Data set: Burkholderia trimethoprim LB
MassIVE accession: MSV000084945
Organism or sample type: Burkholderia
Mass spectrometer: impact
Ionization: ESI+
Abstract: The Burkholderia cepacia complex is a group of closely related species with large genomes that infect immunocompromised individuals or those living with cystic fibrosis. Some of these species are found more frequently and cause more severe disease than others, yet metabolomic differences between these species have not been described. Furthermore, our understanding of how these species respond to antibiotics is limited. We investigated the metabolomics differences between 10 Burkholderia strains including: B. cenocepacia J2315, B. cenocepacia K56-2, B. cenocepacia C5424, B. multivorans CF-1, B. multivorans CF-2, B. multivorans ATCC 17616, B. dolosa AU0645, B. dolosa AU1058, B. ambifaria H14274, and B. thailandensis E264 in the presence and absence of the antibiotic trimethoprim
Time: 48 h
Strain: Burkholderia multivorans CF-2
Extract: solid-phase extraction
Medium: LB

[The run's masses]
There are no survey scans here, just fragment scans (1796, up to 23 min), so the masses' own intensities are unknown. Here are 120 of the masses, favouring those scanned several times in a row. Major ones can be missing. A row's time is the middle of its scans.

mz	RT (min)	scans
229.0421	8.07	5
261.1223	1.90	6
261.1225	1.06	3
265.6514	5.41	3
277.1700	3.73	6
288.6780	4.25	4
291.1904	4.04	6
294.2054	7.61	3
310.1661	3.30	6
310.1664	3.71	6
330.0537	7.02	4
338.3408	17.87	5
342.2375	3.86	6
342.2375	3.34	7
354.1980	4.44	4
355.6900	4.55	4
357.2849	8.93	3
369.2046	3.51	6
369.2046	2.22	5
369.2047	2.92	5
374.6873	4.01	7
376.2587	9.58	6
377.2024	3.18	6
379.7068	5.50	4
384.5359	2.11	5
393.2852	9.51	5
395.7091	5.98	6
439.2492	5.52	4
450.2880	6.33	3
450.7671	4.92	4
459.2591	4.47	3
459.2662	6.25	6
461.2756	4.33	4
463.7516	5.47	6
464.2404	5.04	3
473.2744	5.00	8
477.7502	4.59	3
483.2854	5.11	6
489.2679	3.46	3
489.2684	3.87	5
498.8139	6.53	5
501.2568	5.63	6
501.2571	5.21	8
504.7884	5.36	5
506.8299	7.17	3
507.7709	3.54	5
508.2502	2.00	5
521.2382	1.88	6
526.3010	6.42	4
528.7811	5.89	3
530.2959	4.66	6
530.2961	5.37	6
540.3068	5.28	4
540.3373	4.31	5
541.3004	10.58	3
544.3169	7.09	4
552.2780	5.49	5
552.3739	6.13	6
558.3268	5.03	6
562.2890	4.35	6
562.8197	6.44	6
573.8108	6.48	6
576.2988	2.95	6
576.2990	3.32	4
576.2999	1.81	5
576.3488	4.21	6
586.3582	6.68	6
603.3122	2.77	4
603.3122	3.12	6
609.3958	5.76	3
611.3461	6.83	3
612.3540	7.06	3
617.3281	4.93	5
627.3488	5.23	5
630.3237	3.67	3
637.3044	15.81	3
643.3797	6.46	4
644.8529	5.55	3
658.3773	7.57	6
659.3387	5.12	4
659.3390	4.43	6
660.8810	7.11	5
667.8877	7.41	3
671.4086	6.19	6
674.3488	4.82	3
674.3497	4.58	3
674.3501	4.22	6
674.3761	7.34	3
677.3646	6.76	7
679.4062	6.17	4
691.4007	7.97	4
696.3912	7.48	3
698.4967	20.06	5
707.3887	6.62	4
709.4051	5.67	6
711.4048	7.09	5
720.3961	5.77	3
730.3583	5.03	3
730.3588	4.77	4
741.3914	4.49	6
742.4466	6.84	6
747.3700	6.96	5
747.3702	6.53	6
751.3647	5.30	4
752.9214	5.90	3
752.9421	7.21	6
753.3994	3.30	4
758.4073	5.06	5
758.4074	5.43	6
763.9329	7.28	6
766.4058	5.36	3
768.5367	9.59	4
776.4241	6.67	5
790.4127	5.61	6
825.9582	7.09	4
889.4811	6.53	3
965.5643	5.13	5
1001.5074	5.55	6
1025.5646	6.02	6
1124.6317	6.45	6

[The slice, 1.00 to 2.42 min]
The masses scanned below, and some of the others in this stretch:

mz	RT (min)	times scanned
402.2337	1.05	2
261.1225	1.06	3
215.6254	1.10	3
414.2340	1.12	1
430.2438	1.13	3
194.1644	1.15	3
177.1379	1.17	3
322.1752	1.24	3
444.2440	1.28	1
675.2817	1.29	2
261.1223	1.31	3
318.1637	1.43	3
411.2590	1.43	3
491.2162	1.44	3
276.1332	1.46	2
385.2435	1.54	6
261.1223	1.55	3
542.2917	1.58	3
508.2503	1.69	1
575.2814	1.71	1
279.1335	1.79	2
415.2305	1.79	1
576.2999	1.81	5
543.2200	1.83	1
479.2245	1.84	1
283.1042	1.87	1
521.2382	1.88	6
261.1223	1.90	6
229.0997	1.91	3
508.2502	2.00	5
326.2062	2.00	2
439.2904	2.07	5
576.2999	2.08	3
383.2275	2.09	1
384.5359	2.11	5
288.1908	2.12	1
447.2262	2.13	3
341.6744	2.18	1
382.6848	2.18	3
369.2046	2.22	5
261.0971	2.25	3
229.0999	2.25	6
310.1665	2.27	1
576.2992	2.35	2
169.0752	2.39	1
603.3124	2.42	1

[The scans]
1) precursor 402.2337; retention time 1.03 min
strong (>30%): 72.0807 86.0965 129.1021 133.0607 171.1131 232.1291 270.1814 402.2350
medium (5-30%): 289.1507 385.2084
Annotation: Ion C17H32N5O6+, likely [M+H]+ of C17H31N5O6; structure open. Likely class: Polypeptides.
Fragment ions:
  72.0807: C4H10N+
  86.0965: C5H12N+
  129.1021: C6H13N2O+
  133.0607: C4H9N2O3+
  171.1131: C8H15N2O2+
  232.1291: C9H18N3O4+
  270.1814: C13H24N3O3+
  289.1507: C11H21N4O5+
  385.2084: C17H29N4O6+
  402.2350: C17H32N5O6+ (precursor)
Ranked candidates for C17H31N5O6 [M+H]+:
  CCC(C)C(N)C(=O)NCC(=O)NC(C(=O)NC(CC(N)=O)C(=O)O)C(C)C (in silico) (0.10)
  CC(C)CC(N)C(=O)NCC(=O)NC(C(=O)NC(CC(N)=O)C(=O)O)C(C)C (in silico) (0.06)
  other (0.84)

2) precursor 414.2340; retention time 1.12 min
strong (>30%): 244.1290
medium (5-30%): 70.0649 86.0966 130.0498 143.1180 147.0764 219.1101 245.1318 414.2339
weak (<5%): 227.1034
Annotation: Ion C18H32N5O6+, likely [M+H]+ of C18H31N5O6; structure open. Likely class: Polypeptides.
Fragment ions:
  70.0649: C4H8N+
  86.0966: C5H12N+
  130.0498: C5H8NO3+
  143.1180: C7H15N2O+
  147.0764: C5H11N2O3+
  244.1290: C10H18N3O4+
  414.2339: C18H32N5O6+ (precursor)
Ranked candidates for C18H31N5O6 [M+H]+:
  CC(C)CC(NC(=O)CN)C(=O)N1CCCC1C(=O)NC(CCC(N)=O)C(=O)O (in silico) (0.06)
  CCC(C)C(NC(=O)CN)C(=O)N1CCCC1C(=O)NC(CCC(N)=O)C(=O)O (in silico) (0.05)
  other (0.89)

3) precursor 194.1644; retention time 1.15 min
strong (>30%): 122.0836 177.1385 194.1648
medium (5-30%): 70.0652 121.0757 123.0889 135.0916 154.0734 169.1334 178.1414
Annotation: Ion C11H20N3+, likely [M+H]+ of C11H19N3; structure open.
Fragment ions:
  70.0652: C4H8N+
  121.0757: C7H9N2+
  122.0836: C7H10N2+•
  135.0916: C8H11N2+
  177.1385: C11H17N2+
  194.1648: C11H20N3+ (precursor)

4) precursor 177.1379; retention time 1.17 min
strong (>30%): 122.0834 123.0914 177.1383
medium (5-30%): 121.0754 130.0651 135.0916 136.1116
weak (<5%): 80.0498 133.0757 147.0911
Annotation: Comes out with scan 3, and together they fit one molecule, C11H19N3, as [M+H]+ there and [M+H-NH3]+ here. The ion is then C11H17N2+.
Fragment ions:
  80.0498: C5H6N+
  121.0754: C7H9N2+
  122.0834: C7H10N2+•
  123.0914: C7H11N2+
  133.0757: C8H9N2+
  135.0916: C8H11N2+
  136.1116: C9H14N+
  147.0911: C9H11N2+
  177.1383: C11H17N2+ (precursor)

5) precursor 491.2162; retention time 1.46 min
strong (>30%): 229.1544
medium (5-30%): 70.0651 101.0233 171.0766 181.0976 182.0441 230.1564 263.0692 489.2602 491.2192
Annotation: Ion C20H35N4O8S+, likely [M+H]+ of C20H34N4O8S; structure open.
Fragment ions:
  70.0651: C4H8N+
  101.0233: C4H5O3+
  171.0766: C7H11N2O3+
  181.0976: C9H13N2O2+
  182.0441: C8H8NO4+
  491.2192: C20H35N4O8S+ (precursor)

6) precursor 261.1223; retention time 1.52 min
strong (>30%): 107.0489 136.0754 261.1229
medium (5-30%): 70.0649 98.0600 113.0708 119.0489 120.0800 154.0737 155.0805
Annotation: cyclo(tyrosyl-prolyl), C14H16N2O3, [M+H]+, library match (level 2). SMILES O=C1C(Cc2ccc(O)cc2)N=C(O)C2CCCN12. Belongs to Carboxylic acids and derivatives.
Fragment ions:
  70.0649: C4H8N+ pyrrolinium (proline/pyrrolidine immonium)
  98.0600: C5H8NO+
  107.0489: C7H7O+ hydroxybenzyl
  113.0708: C5H9N2O+
  119.0489: C8H7O+
  136.0754: C8H10NO+ tyrosine immonium
  154.0737: C7H10N2O2+•
  155.0805: C7H11N2O2+ (*C1N=C(O)C2CCCN2C1=O)
  261.1229: C14H17N2O3+ (precursor)

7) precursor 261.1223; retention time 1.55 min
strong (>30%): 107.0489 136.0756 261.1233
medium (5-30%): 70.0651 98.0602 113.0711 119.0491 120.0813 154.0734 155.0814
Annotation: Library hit: cyclo(tyrosyl-prolyl); C14H16N2O3; [M+H]+; O=C1C(Cc2ccc(O)cc2)N=C(O)C2CCCN12.
Fragment ions:
  70.0651: C4H8N+ pyrrolinium (proline/pyrrolidine immonium)
  98.0602: C5H8NO+
  107.0489: C7H7O+ hydroxybenzyl
  113.0711: C5H9N2O+
  119.0491: C8H7O+
  136.0756: C8H10NO+ tyrosine immonium
  154.0734: C7H10N2O2+•
  155.0814: C7H11N2O2+ (*C1N=C(O)C2CCCN2C1=O)
  261.1233: C14H17N2O3+ (precursor)

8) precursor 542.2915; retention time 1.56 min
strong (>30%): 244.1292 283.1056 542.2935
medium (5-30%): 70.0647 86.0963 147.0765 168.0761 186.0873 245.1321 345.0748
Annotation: Ion C23H40N7O8+, likely [M+H]+ of C23H39N7O8; structure open. Likely class: Polypeptides.
Fragment ions:
  70.0647: C4H8N+
  86.0963: C5H12N+
  147.0765: C5H11N2O3+
  168.0761: C7H10N3O2+
  186.0873: C7H12N3O3+
  283.1056: C14H13N5O2+•
  542.2935: C23H40N7O8+ (precursor)
Ranked candidates for C23H39N7O8 [M+H]+:
  CC(C)CC(NC(=O)CNC(=O)C(N)CCC(N)=O)C(=O)N1CCCC1C(=O)NC(CCC(N)=O)C(=O)O (in silico) (0.10)
  CCC(C)C(NC(=O)CNC(=O)C(N)CCC(N)=O)C(=O)N1CCCC1C(=O)NC(CCC(N)=O)C(=O)O (in silico) (0.03)
  other (0.87)

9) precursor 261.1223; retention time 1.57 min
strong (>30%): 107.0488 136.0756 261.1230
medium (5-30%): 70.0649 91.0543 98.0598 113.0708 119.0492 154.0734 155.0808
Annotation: C14H16N2O3, seen as [M+H]+. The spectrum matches cyclo(tyrosyl-prolyl), O=C1C(Cc2ccc(O)cc2)N=C(O)C2CCCN12 (MSI level 2). Belongs to Organic acids and derivatives > Carboxylic acids and derivatives.
Fragment ions:
  70.0649: C4H8N+ pyrrolinium (proline/pyrrolidine immonium)
  91.0543: C7H7+ benzyl/tropylium
  98.0598: C5H8NO+
  107.0488: C7H7O+ hydroxybenzyl
  113.0708: C5H9N2O+
  119.0492: C8H7O+
  136.0756: C8H10NO+ tyrosine immonium
  154.0734: C7H10N2O2+•
  155.0808: C7H11N2O2+ (*C1N=C(O)C2CCCN2C1=O)
  261.1230: C14H17N2O3+ (precursor)

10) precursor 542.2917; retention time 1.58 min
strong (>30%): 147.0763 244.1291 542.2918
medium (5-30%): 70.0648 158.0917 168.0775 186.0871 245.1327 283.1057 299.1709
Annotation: Ion C23H40N7O8+, likely [M+H]+ of C23H39N7O8; structure open. Likely class: Polypeptides.
Fragment ions:
  70.0648: C4H8N+
  147.0763: C5H11N2O3+
  158.0917: C6H12N3O2+
  168.0775: C9H12O3+•
  186.0871: C7H12N3O3+
  299.1709: C13H23N4O4+
  542.2918: C23H40N7O8+ (precursor)
Ranked candidates for C23H39N7O8 [M+H]+:
  CC(C)CC(NC(=O)CNC(=O)C(N)CCC(N)=O)C(=O)N1CCCC1C(=O)NC(CCC(N)=O)C(=O)O (in silico) (0.10)
  CCC(C)C(NC(=O)CNC(=O)C(N)CCC(N)=O)C(=O)N1CCCC1C(=O)NC(CCC(N)=O)C(=O)O (in silico) (0.03)
  other (0.87)

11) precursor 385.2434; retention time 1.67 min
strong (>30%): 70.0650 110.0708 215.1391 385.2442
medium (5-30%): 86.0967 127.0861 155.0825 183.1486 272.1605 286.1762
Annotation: Ion C18H33N4O5+, likely [M+H]+ of C18H32N4O5; structure open.
Fragment ions:
  70.0650: C4H8N+
  86.0967: C5H12N+
  110.0708: C5H8N3+
  127.0861: C6H11N2O+
  215.1391: C10H19N2O3+
  272.1605: C12H22N3O4+
  286.1762: C13H24N3O4+
  385.2442: C18H33N4O5+ (precursor)

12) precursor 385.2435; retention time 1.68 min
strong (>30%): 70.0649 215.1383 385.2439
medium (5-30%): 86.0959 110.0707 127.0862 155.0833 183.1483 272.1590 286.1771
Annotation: Ion C18H33N4O5+, likely [M+H]+ of C18H32N4O5; structure open. Likely class: Polypeptides.
Fragment ions:
  70.0649: C4H8N+
  86.0959: C5H12N+
  110.0707: C5H8N3+
  127.0862: C6H11N2O+
  215.1383: C10H19N2O3+
  272.1590: C12H22N3O4+
  385.2439: C18H33N4O5+ (precursor)

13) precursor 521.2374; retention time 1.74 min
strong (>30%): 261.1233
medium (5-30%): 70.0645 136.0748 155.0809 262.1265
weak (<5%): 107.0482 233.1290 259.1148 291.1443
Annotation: Composition C28H33N4O6+; not identified further. Likely class: Carboxylic acids and derivatives.
Fragment ions:
  70.0645: C4H8N+
  107.0482: C7H7O+
  136.0748: C8H10NO+
  155.0809: C7H11N2O2+
  261.1233: C14H17N2O3+

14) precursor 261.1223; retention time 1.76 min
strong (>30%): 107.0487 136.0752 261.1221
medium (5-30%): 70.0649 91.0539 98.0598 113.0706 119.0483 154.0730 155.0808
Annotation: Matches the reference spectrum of cyclo(tyrosyl-prolyl). Formula C14H16N2O3, ion [M+H]+, structure O=C1C(Cc2ccc(O)cc2)N=C(O)C2CCCN12. (Carboxylic acids and derivatives).
Fragment ions:
  70.0649: C4H8N+ pyrrolinium (proline/pyrrolidine immonium)
  91.0539: C7H7+ benzyl/tropylium
  98.0598: C5H8NO+
  107.0487: C7H7O+ hydroxybenzyl
  113.0706: C5H9N2O+
  119.0483: C8H7O+
  136.0752: C8H10NO+ tyrosine immonium
  154.0730: C7H10N2O2+•
  155.0808: C7H11N2O2+ (*C1N=C(O)C2CCCN2C1=O)
  261.1221: C14H17N2O3+ (precursor)

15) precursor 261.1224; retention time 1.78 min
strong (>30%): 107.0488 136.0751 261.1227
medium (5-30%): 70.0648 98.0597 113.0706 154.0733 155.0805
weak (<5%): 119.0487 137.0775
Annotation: Putatively cyclo(tyrosyl-prolyl) (C14H16N2O3, [M+H]+): O=C1C(Cc2ccc(O)cc2)N=C(O)C2CCCN12.
Fragment ions:
  70.0648: C4H8N+ pyrrolinium (proline/pyrrolidine immonium)
  98.0597: C5H8NO+
  107.0488: C7H7O+ hydroxybenzyl
  113.0706: C5H9N2O+
  119.0487: C8H7O+
  136.0751: C8H10NO+ tyrosine immonium
  154.0733: C7H10N2O2+•
  155.0805: C7H11N2O2+ (*C1N=C(O)C2CCCN2C1=O)
  261.1227: C14H17N2O3+ (precursor)

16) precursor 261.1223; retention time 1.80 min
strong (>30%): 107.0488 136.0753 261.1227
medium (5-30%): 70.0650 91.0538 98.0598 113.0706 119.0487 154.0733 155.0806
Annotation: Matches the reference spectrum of cyclo(tyrosyl-prolyl). Formula C14H16N2O3, ion [M+H]+, structure O=C1C(Cc2ccc(O)cc2)N=C(O)C2CCCN12. (Organic acids and derivatives > Carboxylic acids and derivatives).
Fragment ions:
  70.0650: C4H8N+ pyrrolinium (proline/pyrrolidine immonium)
  91.0538: C7H7+ benzyl/tropylium
  98.0598: C5H8NO+
  107.0488: C7H7O+ hydroxybenzyl
  113.0706: C5H9N2O+
  119.0487: C8H7O+
  136.0753: C8H10NO+ tyrosine immonium
  154.0733: C7H10N2O2+•
  155.0806: C7H11N2O2+ (*C1N=C(O)C2CCCN2C1=O)
  261.1227: C14H17N2O3+ (precursor)

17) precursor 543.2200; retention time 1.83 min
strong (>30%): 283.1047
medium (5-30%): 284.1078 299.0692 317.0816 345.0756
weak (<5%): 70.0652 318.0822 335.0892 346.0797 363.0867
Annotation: Appears at about the same time as scan 14, and together they fit one molecule, C14H16N2O3, as [M+H]+ there and [2M+Na]+ here. So this ion is probably C28H32N4NaO6+.
Fragment ions:
  283.1047: C14H16N2NaO3+
  299.0692: C20H11O3+
  345.0756: C21H13O5+
  363.0867: C21H15O6+

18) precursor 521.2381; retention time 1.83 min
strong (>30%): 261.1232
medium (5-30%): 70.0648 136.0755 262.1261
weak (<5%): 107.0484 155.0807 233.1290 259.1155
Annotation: Comes out with scan 14, and together they fit one molecule, C14H16N2O3, as [M+H]+ there and [2M+H]+ here. So this ion is probably C28H33N4O6+.
Fragment ions:
  70.0648: C4H8N+
  136.0755: C8H10NO+
  261.1232: C14H17N2O3+

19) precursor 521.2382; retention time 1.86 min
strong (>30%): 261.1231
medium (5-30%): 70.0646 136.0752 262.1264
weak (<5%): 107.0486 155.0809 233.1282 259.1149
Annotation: Elutes with scan 14, and together they fit one molecule, C14H16N2O3, as [M+H]+ there and [2M+H]+ here. The ion is then C28H33N4O6+.
Fragment ions:
  70.0646: C4H8N+
  107.0486: C7H7O+
  136.0752: C8H10NO+
  155.0809: C7H11N2O2+
  261.1231: C14H17N2O3+

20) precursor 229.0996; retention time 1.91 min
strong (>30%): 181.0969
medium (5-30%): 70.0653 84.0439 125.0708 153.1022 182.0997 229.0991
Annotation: Composition C10H17N2O2S+; not identified further.
Fragment ions:
  70.0653: C4H8N+
  84.0439: C4H6NO+
  125.0708: C6H9N2O+
  153.1022: C8H13N2O+
  181.0969: C9H13N2O2+
  229.0991: C10H17N2O2S+ (precursor)

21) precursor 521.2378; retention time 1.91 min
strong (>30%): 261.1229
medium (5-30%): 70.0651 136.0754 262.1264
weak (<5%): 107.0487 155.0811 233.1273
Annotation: Comes out with scan 14, and together they fit one molecule, C14H16N2O3, as [M+H]+ there and [2M+H]+ here. The ion is then C28H33N4O6+.
Fragment ions:
  70.0651: C4H8N+
  107.0487: C7H7O+
  136.0754: C8H10NO+
  155.0811: C7H11N2O2+
  261.1229: C14H17N2O3+

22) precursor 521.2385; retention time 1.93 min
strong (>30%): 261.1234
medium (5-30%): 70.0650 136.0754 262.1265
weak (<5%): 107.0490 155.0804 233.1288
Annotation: Elutes with scan 14, and together they fit one molecule, C14H16N2O3, as [M+H]+ there and [2M+H]+ here. That would make the ion C28H33N4O6+.
Fragment ions:
  70.0650: C4H8N+
  107.0490: C7H7O+
  136.0754: C8H10NO+
  155.0804: C7H11N2O2+
  261.1234: C14H17N2O3+

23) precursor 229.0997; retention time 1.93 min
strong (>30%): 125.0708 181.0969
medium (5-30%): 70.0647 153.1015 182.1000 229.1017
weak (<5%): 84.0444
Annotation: Composition C10H17N2O2S+; not identified further.
Fragment ions:
  70.0647: C4H8N+
  84.0444: C4H6NO+
  125.0708: C6H9N2O+
  153.1015: C8H13N2O+
  181.0969: C9H13N2O2+
  229.1017: C10H17N2O2S+ (precursor)

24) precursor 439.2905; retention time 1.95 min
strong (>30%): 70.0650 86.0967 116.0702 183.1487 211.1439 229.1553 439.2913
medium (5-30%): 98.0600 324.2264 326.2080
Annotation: Ion C22H39N4O5+, likely [M+H]+ of C22H38N4O5; structure open.
Fragment ions:
  70.0650: C4H8N+
  86.0967: C5H12N+
  98.0600: C5H8NO+
  116.0702: C5H10NO2+
  324.2264: C17H30N3O3+
  439.2913: C22H39N4O5+ (precursor)

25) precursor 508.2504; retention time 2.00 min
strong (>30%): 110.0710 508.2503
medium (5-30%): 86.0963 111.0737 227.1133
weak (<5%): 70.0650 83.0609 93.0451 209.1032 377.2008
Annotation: Ion C22H34N7O7+, likely [M+H]+ of C22H33N7O7; structure open. Likely class: Polypeptides.
Fragment ions:
  86.0963: C5H12N+
  110.0710: C5H8N3+
  209.1032: C9H13N4O2+
  227.1133: C9H15N4O3+
  508.2503: C22H34N7O7+ (precursor)
Ranked candidates for C22H33N7O7 [M+H]+:
  CCC(C)C(NC(=O)CNC(=O)C1CCC(=O)N1)C(=O)NC(Cc1cnc[nH]1)C(=O)NC(C)C(=O)O (in silico) (0.21)
  other (0.79)

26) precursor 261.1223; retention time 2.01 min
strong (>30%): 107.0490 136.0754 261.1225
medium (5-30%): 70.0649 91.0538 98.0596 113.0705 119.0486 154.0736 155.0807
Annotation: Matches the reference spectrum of cyclo(tyrosyl-prolyl). Formula C14H16N2O3, ion [M+H]+, structure N12CCCC1C(O)=NC(Cc1ccc(O)cc1)C2=O. Class: Carboxylic acids and derivatives.
Fragment ions:
  70.0649: C4H8N+ pyrrolinium (proline/pyrrolidine immonium)
  91.0538: C7H7+ benzyl/tropylium
  98.0596: C5H8NO+
  107.0490: C7H7O+ hydroxybenzyl
  113.0705: C5H9N2O+
  119.0486: C8H7O+
  136.0754: C8H10NO+ tyrosine immonium
  154.0736: C7H10N2O2+•
  155.0807: C7H11N2O2+ (*C1N=C(O)C2CCCN2C1=O)
  261.1225: C14H17N2O3+ (precursor)

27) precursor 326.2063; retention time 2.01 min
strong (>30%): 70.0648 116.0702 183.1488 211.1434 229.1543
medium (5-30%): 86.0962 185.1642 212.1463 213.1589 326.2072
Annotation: Composition C16H28N3O4+; not identified further. Likely class: Carboxylic acids and derivatives.
Fragment ions:
  70.0648: C4H8N+
  86.0962: C5H12N+
  116.0702: C5H10NO2+
  185.1642: C10H21N2O+
  213.1589: C11H21N2O2+
  326.2072: C16H28N3O4+ (precursor)

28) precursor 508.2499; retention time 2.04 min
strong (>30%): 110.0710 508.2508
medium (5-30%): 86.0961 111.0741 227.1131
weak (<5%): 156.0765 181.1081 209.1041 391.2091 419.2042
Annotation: Composition C22H34N7O7+; not identified further. Likely class: Polypeptides.
Fragment ions:
  86.0961: C5H12N+
  110.0710: C5H8N3+
  227.1131: C9H15N4O3+
  508.2508: C22H34N7O7+ (precursor)

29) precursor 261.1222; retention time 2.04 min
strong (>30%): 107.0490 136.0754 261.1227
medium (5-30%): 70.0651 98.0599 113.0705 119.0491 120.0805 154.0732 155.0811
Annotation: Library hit: cyclo(tyrosyl-prolyl); C14H16N2O3; [M+H]+; O=C1C(Cc2ccc(O)cc2)N=C(O)C2CCCN12. Belongs to Organic acids and derivatives / Carboxylic acids and derivatives.
Fragment ions:
  70.0651: C4H8N+ pyrrolinium (proline/pyrrolidine immonium)
  98.0599: C5H8NO+
  107.0490: C7H7O+ hydroxybenzyl
  113.0705: C5H9N2O+
  119.0491: C8H7O+
  136.0754: C8H10NO+ tyrosine immonium
  154.0732: C7H10N2O2+•
  155.0811: C7H11N2O2+ (*C1N=C(O)C2CCCN2C1=O)
  261.1227: C14H17N2O3+ (precursor)

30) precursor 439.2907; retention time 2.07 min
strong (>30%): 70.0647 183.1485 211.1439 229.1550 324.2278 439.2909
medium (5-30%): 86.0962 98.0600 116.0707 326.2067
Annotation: Ion C22H39N4O5+, likely [M+H]+ of C22H38N4O5; structure open. Likely class: Polypeptides.
Fragment ions:
  70.0647: C4H8N+
  86.0962: C5H12N+
  98.0600: C5H8NO+
  116.0707: C5H10NO2+
  324.2278: C17H30N3O3+
  326.2067: C16H28N3O4+
  439.2909: C22H39N4O5+ (precursor)
Ranked candidates for C22H38N4O5 [M+H]+:
  CC(C)CC(N)C(=O)N1CCCC1C(=O)N1CCCC1C(=O)NC(CC(C)C)C(=O)O (0.04)
  CCC(C)C(NC(=O)C1CCCN1C(=O)C1CCCN1C(=O)C(N)CC(C)C)C(=O)O (in silico) (0.04)
  CCC(C)C(N)C(=O)N1CCCC1C(=O)N1CCCC1C(=O)NC(C(=O)O)C(C)CC (in silico) (0.03)
  CCC(C)C(N)C(=O)N1CCCC1C(=O)N1CCCC1C(=O)NC(CC(C)C)C(=O)O (in silico) (0.03)
  other (0.86)

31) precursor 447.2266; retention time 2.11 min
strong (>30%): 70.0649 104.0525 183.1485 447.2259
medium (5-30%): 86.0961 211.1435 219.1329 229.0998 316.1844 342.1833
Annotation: Ion C19H35N4O6S+, likely [M+H]+ of C19H34N4O6S; structure open.
Fragment ions:
  70.0649: C4H8N+
  86.0961: C5H12N+
  104.0525: C4H10NS+
  219.1329: C9H19N2O4+
  342.1833: C16H28N3O3S+
  447.2259: C19H35N4O6S+ (precursor)
Ranked candidates for C19H34N4O6S [M+H]+:
  CCC(C)C(NC(=O)C1CCCN1C(=O)C(N)CCSC)C(=O)NC(CO)C(=O)O (in silico) (0.08)
  CSCCC(N)C(=O)N1CCCC1C(=O)NC(CC(C)C)C(=O)NC(CO)C(=O)O (in silico) (0.06)
  other (0.86)

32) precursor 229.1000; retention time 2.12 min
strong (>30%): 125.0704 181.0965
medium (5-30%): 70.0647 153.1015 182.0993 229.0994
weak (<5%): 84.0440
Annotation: Composition C10H17N2O2S+; not identified further.
Fragment ions:
  70.0647: C4H8N+
  125.0704: C6H9N2O+
  153.1015: C8H13N2O+
  181.0965: C9H13N2O2+
  229.0994: C10H17N2O2S+ (precursor)

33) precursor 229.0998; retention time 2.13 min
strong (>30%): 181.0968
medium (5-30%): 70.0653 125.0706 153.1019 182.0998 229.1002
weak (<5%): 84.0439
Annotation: Composition C10H17N2O2S+; not identified further.
Fragment ions:
  70.0653: C4H8N+
  125.0706: C6H9N2O+
  153.1019: C8H13N2O+
  181.0968: C9H13N2O2+
  229.1002: C10H17N2O2S+ (precursor)

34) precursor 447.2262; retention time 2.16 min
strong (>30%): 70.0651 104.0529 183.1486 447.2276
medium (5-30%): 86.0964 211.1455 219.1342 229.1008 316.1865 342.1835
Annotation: Ion C19H35N4O6S+, likely [M+H]+ of C19H34N4O6S; structure open.
Fragment ions:
  70.0651: C4H8N+
  86.0964: C5H12N+
  104.0529: C4H10NS+
  219.1342: C9H19N2O4+
  316.1865: C14H26N3O5+
  342.1835: C16H28N3O3S+
  447.2276: C19H35N4O6S+ (precursor)
Ranked candidates for C19H34N4O6S [M+H]+:
  CCC(C)C(NC(=O)C1CCCN1C(=O)C(N)CCSC)C(=O)NC(CO)C(=O)O (in silico) (0.08)
  CSCCC(N)C(=O)N1CCCC1C(=O)NC(CC(C)C)C(=O)NC(CO)C(=O)O (in silico) (0.06)
  other (0.86)

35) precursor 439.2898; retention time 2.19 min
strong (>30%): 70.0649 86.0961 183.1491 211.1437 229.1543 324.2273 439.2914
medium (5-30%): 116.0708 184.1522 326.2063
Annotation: Ion C22H39N4O5+, likely [M+H]+ of C22H38N4O5; structure open. Likely class: Polypeptides.
Fragment ions:
  70.0649: C4H8N+
  86.0961: C5H12N+
  116.0708: C5H10NO2+
  324.2273: C17H30N3O3+
  326.2063: C16H28N3O4+
  439.2914: C22H39N4O5+ (precursor)
Ranked candidates for C22H38N4O5 [M+H]+:
  CC(C)CC(N)C(=O)N1CCCC1C(=O)NC(CC(C)C)C(=O)N1CCCC1C(=O)O (in silico) (0.07)
  CCC(C)C(N)C(=O)N1CCCC1C(=O)NC(CC(C)C)C(=O)N1CCCC1C(=O)O (in silico) (0.04)
  CCC(C)C(NC(=O)C1CCCN1C(=O)C(N)CC(C)C)C(=O)N1CCCC1C(=O)O (in silico) (0.03)
  other (0.86)

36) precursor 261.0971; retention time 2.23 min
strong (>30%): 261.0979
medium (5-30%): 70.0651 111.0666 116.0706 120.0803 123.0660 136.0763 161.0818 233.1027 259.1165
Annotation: Composition C12H13N4O3+; not identified further.
Fragment ions:
  70.0651: C4H8N+
  111.0666: C4H7N4+
  123.0660: C5H7N4+
  136.0763: C8H10NO+
  161.0818: C8H9N4+
  233.1027: C11H13N4O2+
  261.0979: C12H13N4O3+ (precursor)

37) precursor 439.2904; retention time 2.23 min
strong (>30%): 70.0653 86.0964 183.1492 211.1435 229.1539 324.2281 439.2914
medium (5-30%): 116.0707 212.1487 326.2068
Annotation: Ion C22H39N4O5+, likely [M+H]+ of C22H38N4O5; structure open.
Fragment ions:
  70.0653: C4H8N+
  86.0964: C5H12N+
  116.0707: C5H10NO2+
  324.2281: C17H30N3O3+
  326.2068: C16H28N3O4+
  439.2914: C22H39N4O5+ (precursor)
Ranked candidates for C22H38N4O5 [M+H]+:
  CC(C)CC(N)C(=O)N1CCCC1C(=O)NC(CC(C)C)C(=O)N1CCCC1C(=O)O (in silico) (0.07)
  CCC(C)C(N)C(=O)N1CCCC1C(=O)NC(CC(C)C)C(=O)N1CCCC1C(=O)O (in silico) (0.04)
  CCC(C)C(NC(=O)C1CCCN1C(=O)C(N)CC(C)C)C(=O)N1CCCC1C(=O)O (in silico) (0.03)
  other (0.86)

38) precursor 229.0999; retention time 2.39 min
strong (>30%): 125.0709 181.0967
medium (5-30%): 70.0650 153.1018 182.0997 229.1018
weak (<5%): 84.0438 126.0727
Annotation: Composition C10H17N2O2S+; not identified further.
Fragment ions:
  70.0650: C4H8N+
  125.0709: C6H9N2O+
  153.1018: C8H13N2O+
  181.0967: C9H13N2O2+
  229.1018: C10H17N2O2S+ (precursor)

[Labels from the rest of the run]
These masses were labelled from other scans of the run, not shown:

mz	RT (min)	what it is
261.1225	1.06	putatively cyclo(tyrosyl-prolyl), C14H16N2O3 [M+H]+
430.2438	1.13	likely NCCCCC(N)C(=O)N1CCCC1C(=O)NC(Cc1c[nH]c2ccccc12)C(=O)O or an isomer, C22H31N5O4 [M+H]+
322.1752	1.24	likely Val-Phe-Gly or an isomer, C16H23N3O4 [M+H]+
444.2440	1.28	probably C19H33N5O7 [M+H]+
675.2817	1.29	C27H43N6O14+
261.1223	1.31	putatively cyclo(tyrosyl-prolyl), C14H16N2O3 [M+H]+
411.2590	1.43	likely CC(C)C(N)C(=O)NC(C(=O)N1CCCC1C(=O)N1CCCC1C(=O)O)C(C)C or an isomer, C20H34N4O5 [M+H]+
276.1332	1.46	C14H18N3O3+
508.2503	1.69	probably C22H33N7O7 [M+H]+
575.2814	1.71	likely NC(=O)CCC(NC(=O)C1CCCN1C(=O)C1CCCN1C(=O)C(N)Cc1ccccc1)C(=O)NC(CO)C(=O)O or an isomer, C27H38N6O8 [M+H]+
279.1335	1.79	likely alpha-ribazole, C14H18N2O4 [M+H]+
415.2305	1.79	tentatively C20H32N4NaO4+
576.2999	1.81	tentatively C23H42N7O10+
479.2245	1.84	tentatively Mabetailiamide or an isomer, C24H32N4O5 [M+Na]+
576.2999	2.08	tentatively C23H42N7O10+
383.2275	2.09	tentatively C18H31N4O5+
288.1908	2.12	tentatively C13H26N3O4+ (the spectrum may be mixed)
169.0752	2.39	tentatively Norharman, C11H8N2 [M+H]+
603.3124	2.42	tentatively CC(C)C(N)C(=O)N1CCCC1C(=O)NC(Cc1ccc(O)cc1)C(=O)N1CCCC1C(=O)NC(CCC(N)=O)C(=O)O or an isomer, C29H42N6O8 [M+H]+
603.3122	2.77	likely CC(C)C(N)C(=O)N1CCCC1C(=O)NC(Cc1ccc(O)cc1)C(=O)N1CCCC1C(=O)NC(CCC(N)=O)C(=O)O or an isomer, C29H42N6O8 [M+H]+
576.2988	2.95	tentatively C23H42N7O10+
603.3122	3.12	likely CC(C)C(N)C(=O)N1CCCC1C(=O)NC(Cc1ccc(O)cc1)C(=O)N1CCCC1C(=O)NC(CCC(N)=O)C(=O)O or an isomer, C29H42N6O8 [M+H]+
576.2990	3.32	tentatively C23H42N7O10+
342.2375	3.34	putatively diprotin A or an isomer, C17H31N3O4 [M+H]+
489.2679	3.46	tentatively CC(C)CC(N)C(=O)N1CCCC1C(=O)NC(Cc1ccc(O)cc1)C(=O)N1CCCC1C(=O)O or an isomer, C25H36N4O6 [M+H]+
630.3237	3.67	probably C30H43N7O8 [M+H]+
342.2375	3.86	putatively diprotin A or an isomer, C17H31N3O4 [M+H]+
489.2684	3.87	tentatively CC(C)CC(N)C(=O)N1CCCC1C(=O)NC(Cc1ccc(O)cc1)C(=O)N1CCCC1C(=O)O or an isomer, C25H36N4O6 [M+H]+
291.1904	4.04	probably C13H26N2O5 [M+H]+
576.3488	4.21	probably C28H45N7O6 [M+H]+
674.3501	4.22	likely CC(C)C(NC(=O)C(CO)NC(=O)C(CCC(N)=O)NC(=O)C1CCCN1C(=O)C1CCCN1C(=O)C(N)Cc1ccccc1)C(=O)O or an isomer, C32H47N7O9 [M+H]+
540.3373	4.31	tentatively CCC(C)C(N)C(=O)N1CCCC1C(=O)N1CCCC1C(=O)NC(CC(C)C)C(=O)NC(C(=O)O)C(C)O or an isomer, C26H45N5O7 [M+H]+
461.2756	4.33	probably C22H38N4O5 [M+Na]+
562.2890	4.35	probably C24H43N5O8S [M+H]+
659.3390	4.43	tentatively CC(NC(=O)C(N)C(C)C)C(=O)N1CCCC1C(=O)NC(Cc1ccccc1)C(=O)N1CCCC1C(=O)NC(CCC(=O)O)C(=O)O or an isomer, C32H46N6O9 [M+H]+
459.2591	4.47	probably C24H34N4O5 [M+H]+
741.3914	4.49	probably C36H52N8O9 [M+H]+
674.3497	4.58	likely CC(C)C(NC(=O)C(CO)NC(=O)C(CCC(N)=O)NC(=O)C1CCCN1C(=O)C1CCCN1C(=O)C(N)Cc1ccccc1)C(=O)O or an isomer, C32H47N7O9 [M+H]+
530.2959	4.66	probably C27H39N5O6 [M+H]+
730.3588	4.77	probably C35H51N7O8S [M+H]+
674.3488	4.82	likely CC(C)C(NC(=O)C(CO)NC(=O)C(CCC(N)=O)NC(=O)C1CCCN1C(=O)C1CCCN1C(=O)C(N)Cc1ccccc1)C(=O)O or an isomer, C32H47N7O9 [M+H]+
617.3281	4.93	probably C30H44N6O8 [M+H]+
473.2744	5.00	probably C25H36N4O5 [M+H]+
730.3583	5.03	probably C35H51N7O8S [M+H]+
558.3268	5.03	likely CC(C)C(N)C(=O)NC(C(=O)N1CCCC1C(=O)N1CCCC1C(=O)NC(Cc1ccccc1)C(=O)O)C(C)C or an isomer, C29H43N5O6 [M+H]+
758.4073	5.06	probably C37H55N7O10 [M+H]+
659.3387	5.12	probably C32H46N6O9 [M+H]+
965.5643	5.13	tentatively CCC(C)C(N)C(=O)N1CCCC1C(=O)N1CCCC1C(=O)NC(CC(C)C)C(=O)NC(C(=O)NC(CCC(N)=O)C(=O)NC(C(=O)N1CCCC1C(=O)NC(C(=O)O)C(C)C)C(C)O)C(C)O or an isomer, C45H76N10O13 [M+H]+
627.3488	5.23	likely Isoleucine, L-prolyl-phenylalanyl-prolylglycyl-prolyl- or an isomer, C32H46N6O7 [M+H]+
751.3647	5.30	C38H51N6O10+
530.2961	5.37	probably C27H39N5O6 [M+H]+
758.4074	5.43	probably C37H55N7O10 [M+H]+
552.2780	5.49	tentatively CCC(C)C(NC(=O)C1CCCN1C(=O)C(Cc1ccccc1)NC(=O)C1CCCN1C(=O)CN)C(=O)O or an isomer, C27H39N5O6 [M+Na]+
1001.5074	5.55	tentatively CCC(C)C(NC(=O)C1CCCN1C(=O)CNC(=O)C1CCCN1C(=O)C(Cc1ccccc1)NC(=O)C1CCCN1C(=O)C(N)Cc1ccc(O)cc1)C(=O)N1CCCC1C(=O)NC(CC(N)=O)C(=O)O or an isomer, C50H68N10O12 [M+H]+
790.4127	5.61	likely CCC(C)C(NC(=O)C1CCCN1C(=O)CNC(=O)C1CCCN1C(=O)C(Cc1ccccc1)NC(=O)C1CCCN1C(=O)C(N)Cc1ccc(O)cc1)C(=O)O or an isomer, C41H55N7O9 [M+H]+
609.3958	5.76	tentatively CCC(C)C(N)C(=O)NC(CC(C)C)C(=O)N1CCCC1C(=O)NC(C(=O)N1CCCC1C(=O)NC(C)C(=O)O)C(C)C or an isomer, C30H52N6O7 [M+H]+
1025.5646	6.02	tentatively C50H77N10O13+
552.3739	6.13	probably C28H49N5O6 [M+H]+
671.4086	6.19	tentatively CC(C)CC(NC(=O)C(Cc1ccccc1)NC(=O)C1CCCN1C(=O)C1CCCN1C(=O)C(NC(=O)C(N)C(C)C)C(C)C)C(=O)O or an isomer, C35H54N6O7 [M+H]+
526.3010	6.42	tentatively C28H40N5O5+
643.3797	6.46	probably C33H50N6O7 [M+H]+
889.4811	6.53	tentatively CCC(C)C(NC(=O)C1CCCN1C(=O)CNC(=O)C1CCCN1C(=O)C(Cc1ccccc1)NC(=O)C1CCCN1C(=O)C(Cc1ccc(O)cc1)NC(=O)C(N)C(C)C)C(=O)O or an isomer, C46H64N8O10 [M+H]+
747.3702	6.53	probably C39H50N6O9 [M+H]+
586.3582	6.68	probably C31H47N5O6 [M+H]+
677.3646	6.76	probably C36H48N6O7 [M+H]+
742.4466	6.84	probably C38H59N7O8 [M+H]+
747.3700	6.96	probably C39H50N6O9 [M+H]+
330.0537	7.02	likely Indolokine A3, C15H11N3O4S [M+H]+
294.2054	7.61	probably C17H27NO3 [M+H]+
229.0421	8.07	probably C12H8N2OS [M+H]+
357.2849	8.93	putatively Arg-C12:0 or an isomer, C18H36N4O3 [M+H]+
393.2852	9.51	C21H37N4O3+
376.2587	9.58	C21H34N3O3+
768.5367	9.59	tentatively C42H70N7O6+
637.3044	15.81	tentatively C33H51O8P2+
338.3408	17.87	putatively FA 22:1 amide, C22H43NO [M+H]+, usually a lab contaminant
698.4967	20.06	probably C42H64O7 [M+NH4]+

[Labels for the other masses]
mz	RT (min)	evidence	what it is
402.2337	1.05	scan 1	probably C17H31N5O6 [M+H]+
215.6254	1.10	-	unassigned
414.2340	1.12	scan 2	probably C18H31N5O6 [M+H]+
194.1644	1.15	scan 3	probably C11H19N3 [M+H]+
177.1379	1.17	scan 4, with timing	probably [M+H-NH3]+ of the molecule that gives 194.1644 (C11H19N3)
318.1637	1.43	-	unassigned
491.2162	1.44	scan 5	probably C20H34N4O8S [M+H]+
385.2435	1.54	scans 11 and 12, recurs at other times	probably C18H32N4O5 [M+H]+ (perhaps background, or a peak's tail)
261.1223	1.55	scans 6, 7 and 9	putatively cyclo(tyrosyl-prolyl), C14H16N2O3 [M+H]+
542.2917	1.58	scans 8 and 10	probably C23H39N7O8 [M+H]+
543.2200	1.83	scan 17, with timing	probably [2M+Na]+ of the molecule that gives 261.1223 (putatively cyclo(tyrosyl-prolyl))
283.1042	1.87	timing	probably [M+Na]+ of the molecule that gives 261.1223 (putatively cyclo(tyrosyl-prolyl))
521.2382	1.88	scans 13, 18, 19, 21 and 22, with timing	probably [2M+H]+ of the molecule that gives 261.1223 (putatively cyclo(tyrosyl-prolyl))
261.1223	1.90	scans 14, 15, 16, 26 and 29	putatively cyclo(tyrosyl-prolyl), C14H16N2O3 [M+H]+
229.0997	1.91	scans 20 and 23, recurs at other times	C10H17N2O2S+ (perhaps background, or a peak's tail)
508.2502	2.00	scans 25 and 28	probably C22H33N7O7 [M+H]+
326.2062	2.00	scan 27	C16H28N3O4+
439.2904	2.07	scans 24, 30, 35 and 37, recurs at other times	probably C22H38N4O5 [M+H]+ (perhaps background, or a peak's tail)
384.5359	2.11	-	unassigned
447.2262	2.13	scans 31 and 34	probably C19H34N4O6S [M+H]+
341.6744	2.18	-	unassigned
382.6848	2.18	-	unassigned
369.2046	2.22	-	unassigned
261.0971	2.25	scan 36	C12H13N4O3+
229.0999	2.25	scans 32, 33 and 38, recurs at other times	C10H17N2O2S+ (perhaps background, or a peak's tail)
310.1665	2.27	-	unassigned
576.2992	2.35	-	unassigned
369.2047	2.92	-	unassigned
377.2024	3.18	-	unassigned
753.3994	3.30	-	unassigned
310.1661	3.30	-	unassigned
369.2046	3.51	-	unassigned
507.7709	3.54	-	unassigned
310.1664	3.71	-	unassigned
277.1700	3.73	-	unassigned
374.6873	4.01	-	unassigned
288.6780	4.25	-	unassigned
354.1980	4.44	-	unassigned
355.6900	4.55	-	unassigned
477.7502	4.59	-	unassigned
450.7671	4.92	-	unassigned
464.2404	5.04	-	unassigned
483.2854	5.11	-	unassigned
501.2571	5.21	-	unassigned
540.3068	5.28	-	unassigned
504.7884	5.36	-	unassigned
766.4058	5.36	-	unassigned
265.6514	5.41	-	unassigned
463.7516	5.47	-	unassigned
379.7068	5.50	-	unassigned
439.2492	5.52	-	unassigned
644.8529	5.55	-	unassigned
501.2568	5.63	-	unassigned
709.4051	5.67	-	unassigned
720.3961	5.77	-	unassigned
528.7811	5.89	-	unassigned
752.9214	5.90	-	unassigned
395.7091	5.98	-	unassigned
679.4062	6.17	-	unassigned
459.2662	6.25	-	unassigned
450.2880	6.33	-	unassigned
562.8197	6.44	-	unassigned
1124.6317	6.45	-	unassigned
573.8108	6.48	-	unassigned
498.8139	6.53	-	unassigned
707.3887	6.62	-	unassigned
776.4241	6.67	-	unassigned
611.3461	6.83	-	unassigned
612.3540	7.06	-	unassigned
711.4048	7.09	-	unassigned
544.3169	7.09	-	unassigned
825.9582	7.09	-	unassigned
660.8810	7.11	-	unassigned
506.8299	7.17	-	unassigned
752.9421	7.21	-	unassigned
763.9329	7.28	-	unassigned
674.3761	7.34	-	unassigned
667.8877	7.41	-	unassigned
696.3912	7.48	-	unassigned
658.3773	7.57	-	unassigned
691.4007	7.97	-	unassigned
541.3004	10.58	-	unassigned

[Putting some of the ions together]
- At 1.15 min, 2 masses probably come from one molecule, C11H19N3: 194.1644 [M+H]+ and 177.1379 [M+H-NH3]+.
- At 1.90 min, 4 masses probably come from one molecule, putatively cyclo(tyrosyl-prolyl) (C14H16N2O3): 261.1223 [M+H]+, 283.1042 [M+Na]+, 521.2382 [2M+H]+ and 543.2200 [2M+Na]+.